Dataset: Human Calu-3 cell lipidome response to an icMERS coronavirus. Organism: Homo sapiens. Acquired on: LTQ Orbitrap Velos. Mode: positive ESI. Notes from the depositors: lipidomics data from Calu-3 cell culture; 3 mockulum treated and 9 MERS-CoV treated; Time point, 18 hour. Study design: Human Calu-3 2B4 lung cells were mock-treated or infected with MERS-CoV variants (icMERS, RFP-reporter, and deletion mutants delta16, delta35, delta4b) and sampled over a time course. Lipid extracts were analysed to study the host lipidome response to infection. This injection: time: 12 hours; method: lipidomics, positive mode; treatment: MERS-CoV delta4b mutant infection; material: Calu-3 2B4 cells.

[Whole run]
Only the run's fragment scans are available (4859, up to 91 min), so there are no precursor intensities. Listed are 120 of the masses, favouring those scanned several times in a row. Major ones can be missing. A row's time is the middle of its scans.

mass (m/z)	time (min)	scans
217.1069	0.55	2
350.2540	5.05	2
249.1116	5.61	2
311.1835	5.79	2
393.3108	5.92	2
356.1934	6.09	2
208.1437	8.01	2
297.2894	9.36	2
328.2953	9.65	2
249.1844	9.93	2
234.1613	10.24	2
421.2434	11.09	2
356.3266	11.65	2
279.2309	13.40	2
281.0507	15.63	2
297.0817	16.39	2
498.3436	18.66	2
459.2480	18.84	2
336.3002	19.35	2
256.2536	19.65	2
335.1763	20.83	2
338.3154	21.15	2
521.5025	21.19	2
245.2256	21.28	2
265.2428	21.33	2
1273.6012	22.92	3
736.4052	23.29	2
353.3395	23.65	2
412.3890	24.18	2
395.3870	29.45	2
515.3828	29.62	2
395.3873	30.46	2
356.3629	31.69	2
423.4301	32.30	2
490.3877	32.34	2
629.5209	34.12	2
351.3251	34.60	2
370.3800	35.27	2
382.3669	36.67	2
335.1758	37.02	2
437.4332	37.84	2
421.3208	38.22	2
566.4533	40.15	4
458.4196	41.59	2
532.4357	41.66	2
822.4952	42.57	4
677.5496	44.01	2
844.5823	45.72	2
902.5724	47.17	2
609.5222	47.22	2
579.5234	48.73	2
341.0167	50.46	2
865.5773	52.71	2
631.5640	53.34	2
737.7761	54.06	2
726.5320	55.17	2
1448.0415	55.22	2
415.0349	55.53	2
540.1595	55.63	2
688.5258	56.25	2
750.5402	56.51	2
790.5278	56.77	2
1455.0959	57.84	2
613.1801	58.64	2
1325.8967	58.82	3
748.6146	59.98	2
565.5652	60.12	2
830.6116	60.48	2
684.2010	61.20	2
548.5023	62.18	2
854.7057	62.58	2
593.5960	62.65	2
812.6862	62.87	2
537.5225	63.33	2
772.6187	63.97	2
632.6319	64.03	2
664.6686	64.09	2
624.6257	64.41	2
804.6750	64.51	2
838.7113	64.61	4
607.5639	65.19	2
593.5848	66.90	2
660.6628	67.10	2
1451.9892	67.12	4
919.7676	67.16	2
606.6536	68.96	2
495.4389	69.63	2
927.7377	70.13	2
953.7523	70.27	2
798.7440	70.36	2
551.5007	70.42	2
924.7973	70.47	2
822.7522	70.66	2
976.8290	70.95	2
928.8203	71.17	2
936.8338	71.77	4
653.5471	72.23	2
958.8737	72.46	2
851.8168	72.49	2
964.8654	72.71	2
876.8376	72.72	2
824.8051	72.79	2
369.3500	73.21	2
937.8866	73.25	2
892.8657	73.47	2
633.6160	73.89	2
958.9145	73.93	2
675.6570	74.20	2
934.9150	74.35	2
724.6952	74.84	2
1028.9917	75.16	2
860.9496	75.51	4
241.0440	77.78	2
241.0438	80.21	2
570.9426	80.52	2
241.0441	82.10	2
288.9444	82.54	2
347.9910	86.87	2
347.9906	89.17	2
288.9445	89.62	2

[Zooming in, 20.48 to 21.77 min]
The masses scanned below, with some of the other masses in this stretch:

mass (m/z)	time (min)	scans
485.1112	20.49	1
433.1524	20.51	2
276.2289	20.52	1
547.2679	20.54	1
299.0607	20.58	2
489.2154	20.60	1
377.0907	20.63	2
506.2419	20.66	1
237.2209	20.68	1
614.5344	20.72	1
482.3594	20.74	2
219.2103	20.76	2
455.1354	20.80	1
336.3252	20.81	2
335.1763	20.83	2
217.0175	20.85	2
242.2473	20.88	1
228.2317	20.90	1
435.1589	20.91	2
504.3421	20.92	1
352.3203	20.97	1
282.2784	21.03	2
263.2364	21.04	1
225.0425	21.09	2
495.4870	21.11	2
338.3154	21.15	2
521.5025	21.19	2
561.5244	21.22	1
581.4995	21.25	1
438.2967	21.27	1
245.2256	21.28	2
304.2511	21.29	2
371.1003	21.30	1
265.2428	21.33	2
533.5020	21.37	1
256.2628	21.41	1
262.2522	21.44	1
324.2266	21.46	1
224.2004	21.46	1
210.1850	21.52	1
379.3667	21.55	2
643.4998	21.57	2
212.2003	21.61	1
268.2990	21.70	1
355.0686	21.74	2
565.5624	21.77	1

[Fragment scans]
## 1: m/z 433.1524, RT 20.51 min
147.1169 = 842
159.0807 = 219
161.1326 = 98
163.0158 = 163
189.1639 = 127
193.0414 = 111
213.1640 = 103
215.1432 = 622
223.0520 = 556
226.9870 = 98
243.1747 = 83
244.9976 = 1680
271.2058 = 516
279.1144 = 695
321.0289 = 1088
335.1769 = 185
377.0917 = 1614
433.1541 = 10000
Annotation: Precursor loses C4H8 to 377.0917, H3PO4 to 335.1769. Fragments with one fitting formula: 161.1326 C12H17+, 147.1169 C11H15+. Candidate ion formulas, none certain: C24H27NaO4P+ 0.12. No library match.

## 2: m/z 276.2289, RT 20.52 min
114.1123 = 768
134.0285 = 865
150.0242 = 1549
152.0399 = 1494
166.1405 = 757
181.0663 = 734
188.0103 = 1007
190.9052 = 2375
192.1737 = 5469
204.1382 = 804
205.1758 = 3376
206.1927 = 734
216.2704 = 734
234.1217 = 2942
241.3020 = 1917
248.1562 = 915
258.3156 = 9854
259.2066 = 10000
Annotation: Ion formula probably C16H31NNaO+. Another ion of the same compound would help confirm this. Much of the strong signal is not assigned to this ion.

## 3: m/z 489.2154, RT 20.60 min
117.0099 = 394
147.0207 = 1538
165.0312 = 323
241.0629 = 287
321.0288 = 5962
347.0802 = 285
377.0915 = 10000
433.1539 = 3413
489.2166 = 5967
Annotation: Precursor loses C4H8 to 433.1539. Candidate ion formulas, none certain: C23H39O7P2+ 0.33. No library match.

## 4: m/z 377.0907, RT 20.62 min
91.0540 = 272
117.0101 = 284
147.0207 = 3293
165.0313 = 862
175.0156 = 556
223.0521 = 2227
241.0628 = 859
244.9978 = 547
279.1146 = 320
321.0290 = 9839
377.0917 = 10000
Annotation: Likely metal adduct ion. Estimated probability 0.66.

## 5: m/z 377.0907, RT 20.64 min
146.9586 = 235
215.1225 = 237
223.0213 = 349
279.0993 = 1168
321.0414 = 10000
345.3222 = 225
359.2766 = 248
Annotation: Reads as calcium adduct ion (CaC17H21O7+). This scan alone may not settle the call. Estimated probability 0.76.

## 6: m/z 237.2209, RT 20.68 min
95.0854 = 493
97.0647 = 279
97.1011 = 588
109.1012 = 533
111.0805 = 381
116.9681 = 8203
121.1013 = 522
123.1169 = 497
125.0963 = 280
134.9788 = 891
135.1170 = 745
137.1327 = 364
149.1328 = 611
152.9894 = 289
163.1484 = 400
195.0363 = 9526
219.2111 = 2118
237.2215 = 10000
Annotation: The ion is C16H29O+. Much of the strong signal is not assigned to this ion.

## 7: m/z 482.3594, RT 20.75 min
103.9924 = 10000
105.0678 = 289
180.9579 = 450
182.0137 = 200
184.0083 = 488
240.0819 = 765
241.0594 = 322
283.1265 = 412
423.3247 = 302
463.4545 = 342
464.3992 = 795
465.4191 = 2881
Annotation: The ion is C24H53NO6P+. This scan alone may not settle the call. Much of the strong signal is not assigned to this ion.

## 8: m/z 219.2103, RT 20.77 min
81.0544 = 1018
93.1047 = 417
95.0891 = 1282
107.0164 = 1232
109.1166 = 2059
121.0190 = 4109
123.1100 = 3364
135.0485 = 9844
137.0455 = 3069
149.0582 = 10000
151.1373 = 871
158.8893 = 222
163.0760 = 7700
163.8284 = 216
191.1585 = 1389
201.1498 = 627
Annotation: The ion is C16H27+. This scan alone may not settle the call. Much of the strong signal is not assigned to this ion.

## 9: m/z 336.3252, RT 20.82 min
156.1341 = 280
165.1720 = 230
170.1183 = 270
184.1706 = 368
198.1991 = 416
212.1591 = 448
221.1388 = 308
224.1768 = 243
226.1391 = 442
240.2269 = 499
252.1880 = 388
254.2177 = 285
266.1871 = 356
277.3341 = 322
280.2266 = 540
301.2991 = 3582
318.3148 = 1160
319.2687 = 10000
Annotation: The ion is C22H42NO+. This scan alone may not settle the call. Much of the strong signal is not assigned to this ion.

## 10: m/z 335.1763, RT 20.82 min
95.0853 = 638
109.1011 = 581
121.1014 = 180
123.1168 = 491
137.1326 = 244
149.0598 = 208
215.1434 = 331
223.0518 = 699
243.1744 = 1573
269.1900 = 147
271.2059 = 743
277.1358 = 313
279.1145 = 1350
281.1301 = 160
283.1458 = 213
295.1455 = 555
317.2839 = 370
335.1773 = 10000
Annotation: Precursor loses C4H8 to 279.1145. Fragments with one fitting formula: 137.1326 C10H17+, 123.1168 C9H15+, 121.1014 C9H13+, 109.1011 C8H13+, 95.0853 C7H11+. Candidate ion formulas, none certain: C20H28ClO2+ 0.30. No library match.

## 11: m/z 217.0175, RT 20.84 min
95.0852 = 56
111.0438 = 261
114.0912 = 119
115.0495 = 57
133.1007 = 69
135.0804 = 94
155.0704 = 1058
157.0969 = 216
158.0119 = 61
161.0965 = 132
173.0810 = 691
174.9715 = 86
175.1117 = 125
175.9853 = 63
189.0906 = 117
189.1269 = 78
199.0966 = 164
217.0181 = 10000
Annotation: Formula: undetermined. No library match.

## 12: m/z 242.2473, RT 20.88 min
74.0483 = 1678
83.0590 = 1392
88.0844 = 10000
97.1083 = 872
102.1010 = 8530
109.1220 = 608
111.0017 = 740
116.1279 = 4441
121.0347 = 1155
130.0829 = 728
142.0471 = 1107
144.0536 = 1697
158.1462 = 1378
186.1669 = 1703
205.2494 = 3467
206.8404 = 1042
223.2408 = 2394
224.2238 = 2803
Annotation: Ion formula probably C15H32NO+. This scan alone may not settle the call. Much of the strong signal is not assigned to this ion.

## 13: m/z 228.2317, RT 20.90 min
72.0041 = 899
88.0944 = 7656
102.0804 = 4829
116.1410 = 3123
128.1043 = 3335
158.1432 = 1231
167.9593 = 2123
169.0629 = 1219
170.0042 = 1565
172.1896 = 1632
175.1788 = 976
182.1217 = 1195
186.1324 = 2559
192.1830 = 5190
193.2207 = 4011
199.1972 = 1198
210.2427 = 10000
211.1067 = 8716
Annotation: Ion formula probably C14H30NO+. Much of the strong signal is not assigned to this ion.

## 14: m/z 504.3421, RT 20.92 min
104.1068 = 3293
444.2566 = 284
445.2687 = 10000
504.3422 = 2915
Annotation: Ion C24H52NNaO6P+, likely [M+Na]+ of C24H52NO6P; structure open. Estimated probability 0.99. Class: Glycerophospholipids.
Peak formulas, by exact mass:
  104.1068 C5H14NO+
  445.2687 C21H43NaO6P+
  504.3422 precursor

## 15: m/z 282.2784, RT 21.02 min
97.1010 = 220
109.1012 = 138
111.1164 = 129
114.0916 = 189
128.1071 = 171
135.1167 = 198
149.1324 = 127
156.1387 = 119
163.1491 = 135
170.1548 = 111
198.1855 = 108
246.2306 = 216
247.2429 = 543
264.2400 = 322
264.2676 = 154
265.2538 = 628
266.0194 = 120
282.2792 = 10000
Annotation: A weak lead: FA 18:1 amide, C18H35NO, [M+H]+. This scan alone may not settle the call. Estimated probability 0.50.
Peak formulas, by exact mass:
  97.1010 C7H13+
  109.1012 C8H13+
  111.1164 C8H15+
  114.0916 C6H12NO+
  128.1071 C7H14NO+
  135.1167 C10H15+
  149.1324 C11H17+
  156.1387 C9H18NO+
  170.1548 C10H20NO+
  198.1855 C12H24NO+
  247.2429 C18H31+
  264.2676 C18H34N+
  265.2538 C18H33O+
  282.2792 precursor

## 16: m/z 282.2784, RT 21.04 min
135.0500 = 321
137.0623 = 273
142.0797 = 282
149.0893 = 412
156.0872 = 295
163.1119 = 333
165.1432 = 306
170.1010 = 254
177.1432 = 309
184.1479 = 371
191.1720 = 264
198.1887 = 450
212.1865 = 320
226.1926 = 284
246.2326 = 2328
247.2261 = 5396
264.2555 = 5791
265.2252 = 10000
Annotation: Ion formula probably C18H36NO+. Much of the strong signal is not assigned to this ion.

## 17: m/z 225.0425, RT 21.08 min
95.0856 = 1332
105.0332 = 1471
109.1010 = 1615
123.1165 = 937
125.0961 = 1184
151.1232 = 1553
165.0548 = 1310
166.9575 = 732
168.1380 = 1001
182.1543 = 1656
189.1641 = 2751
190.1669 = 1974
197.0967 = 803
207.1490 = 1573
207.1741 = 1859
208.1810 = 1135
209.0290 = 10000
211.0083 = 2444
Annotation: Formula: undetermined. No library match.

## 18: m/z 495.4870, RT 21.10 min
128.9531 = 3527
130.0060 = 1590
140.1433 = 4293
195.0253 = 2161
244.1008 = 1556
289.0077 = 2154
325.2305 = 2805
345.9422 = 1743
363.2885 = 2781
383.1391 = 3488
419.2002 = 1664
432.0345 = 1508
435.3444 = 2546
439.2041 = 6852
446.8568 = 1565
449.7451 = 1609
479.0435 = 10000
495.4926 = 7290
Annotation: Ion formula probably C31H63N2O2+. This scan alone may not settle the call.

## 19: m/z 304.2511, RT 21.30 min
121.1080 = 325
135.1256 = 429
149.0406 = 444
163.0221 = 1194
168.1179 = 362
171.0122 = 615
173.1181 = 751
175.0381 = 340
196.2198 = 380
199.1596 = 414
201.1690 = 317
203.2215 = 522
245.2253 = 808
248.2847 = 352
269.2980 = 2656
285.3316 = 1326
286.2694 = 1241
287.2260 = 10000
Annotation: Precursor loses NH3 to 287.2260. Fragments with one fitting formula: 173.1181 C9H17O3+. Formula: undetermined. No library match.

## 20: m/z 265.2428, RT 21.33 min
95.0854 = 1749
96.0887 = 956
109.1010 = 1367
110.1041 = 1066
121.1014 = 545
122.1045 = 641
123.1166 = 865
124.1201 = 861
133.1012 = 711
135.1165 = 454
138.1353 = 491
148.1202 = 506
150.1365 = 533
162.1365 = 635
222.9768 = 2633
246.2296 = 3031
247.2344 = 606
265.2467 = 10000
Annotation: Formula: undetermined. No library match.

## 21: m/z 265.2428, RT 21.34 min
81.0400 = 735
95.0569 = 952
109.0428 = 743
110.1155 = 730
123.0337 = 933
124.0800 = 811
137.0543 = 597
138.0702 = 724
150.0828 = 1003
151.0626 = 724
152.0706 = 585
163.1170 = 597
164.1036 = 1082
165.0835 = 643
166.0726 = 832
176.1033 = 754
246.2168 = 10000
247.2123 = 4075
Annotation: Formula: undetermined. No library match.

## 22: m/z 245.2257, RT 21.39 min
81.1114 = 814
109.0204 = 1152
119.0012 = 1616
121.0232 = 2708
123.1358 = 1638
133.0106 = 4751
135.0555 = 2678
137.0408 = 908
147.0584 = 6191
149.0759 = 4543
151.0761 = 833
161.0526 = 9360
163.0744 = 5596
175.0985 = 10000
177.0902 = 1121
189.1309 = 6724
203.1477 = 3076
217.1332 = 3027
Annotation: Ion formula probably C18H29+. Possibly formed in the source. Much of the strong signal is not assigned to this ion.

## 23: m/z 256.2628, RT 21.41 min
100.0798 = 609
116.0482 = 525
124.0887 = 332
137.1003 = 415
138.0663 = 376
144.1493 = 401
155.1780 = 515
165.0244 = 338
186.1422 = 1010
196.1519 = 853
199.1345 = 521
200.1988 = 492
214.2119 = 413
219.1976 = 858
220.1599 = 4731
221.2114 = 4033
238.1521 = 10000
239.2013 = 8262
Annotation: Ion formula probably C16H34NO+. This scan alone may not settle the call. Much of the strong signal is not assigned to this ion.

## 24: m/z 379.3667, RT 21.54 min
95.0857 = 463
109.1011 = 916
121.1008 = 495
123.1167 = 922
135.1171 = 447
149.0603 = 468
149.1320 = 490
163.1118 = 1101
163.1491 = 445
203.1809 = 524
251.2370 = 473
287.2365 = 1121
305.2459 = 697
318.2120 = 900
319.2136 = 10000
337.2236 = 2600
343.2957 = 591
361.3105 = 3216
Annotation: Ion formula probably C24H47N2O+. This scan alone may not settle the call.

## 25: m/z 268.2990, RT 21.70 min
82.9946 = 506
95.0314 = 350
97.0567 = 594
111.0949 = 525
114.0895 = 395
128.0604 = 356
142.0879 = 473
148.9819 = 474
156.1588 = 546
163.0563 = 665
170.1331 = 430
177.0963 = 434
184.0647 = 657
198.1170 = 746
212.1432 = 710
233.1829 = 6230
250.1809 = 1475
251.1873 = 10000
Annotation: Ion formula probably C18H38N+. Much of the strong signal is not assigned to this ion.

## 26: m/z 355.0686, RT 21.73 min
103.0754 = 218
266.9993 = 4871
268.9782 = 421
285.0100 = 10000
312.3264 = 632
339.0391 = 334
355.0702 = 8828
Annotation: Likely siloxane background ion. Estimated probability 0.95.

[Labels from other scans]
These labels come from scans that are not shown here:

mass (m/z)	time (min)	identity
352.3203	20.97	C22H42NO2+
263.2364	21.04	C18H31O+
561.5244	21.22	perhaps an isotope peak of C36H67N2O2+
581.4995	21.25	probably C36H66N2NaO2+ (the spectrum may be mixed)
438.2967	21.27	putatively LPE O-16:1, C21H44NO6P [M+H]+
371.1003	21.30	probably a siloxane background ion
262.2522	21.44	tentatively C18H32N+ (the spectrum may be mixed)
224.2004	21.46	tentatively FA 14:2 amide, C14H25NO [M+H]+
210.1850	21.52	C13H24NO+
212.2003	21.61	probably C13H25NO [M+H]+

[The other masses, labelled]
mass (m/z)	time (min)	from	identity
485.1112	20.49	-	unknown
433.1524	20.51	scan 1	unknown
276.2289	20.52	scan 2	tentatively C16H31NNaO+ (the spectrum may be mixed)
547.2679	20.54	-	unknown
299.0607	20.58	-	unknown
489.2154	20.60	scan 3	unknown
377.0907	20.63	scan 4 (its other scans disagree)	probably a metal adduct ion
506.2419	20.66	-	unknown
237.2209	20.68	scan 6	probably C16H29O+ (the spectrum may be mixed)
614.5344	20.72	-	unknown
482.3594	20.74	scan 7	probably C24H53NO6P+ (the spectrum may be mixed)
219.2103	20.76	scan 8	probably C16H27+ (the spectrum may be mixed)
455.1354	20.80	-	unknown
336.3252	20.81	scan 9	probably C22H42NO+ (the spectrum may be mixed)
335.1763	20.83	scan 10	unknown
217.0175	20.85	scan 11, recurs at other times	unknown (perhaps background, or a peak's tail)
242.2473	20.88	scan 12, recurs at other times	tentatively C15H32NO+ (the spectrum may be mixed) (perhaps background, or a peak's tail)
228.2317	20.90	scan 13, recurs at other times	tentatively C14H30NO+ (the spectrum may be mixed) (perhaps background, or a peak's tail)
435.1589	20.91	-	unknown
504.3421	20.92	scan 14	probably C24H52NO6P [M+Na]+
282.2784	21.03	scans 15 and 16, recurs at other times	tentatively FA 18:1 amide, C18H35NO [M+H]+, usually a lab contaminant (perhaps background, or a peak's tail)
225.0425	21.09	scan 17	unknown
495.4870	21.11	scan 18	tentatively C31H63N2O2+
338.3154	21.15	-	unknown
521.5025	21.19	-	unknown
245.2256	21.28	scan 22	tentatively C18H29+ (the spectrum may be mixed)
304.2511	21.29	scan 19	unknown
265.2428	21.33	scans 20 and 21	unknown
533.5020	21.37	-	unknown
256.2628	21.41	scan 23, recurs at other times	tentatively C16H34NO+ (the spectrum may be mixed) (perhaps background, or a peak's tail)
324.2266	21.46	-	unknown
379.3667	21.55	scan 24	tentatively C24H47N2O+
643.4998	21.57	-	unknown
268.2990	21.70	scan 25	tentatively C18H38N+ (the spectrum may be mixed)
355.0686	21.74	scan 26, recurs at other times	probably a siloxane background ion (perhaps background, or a peak's tail)
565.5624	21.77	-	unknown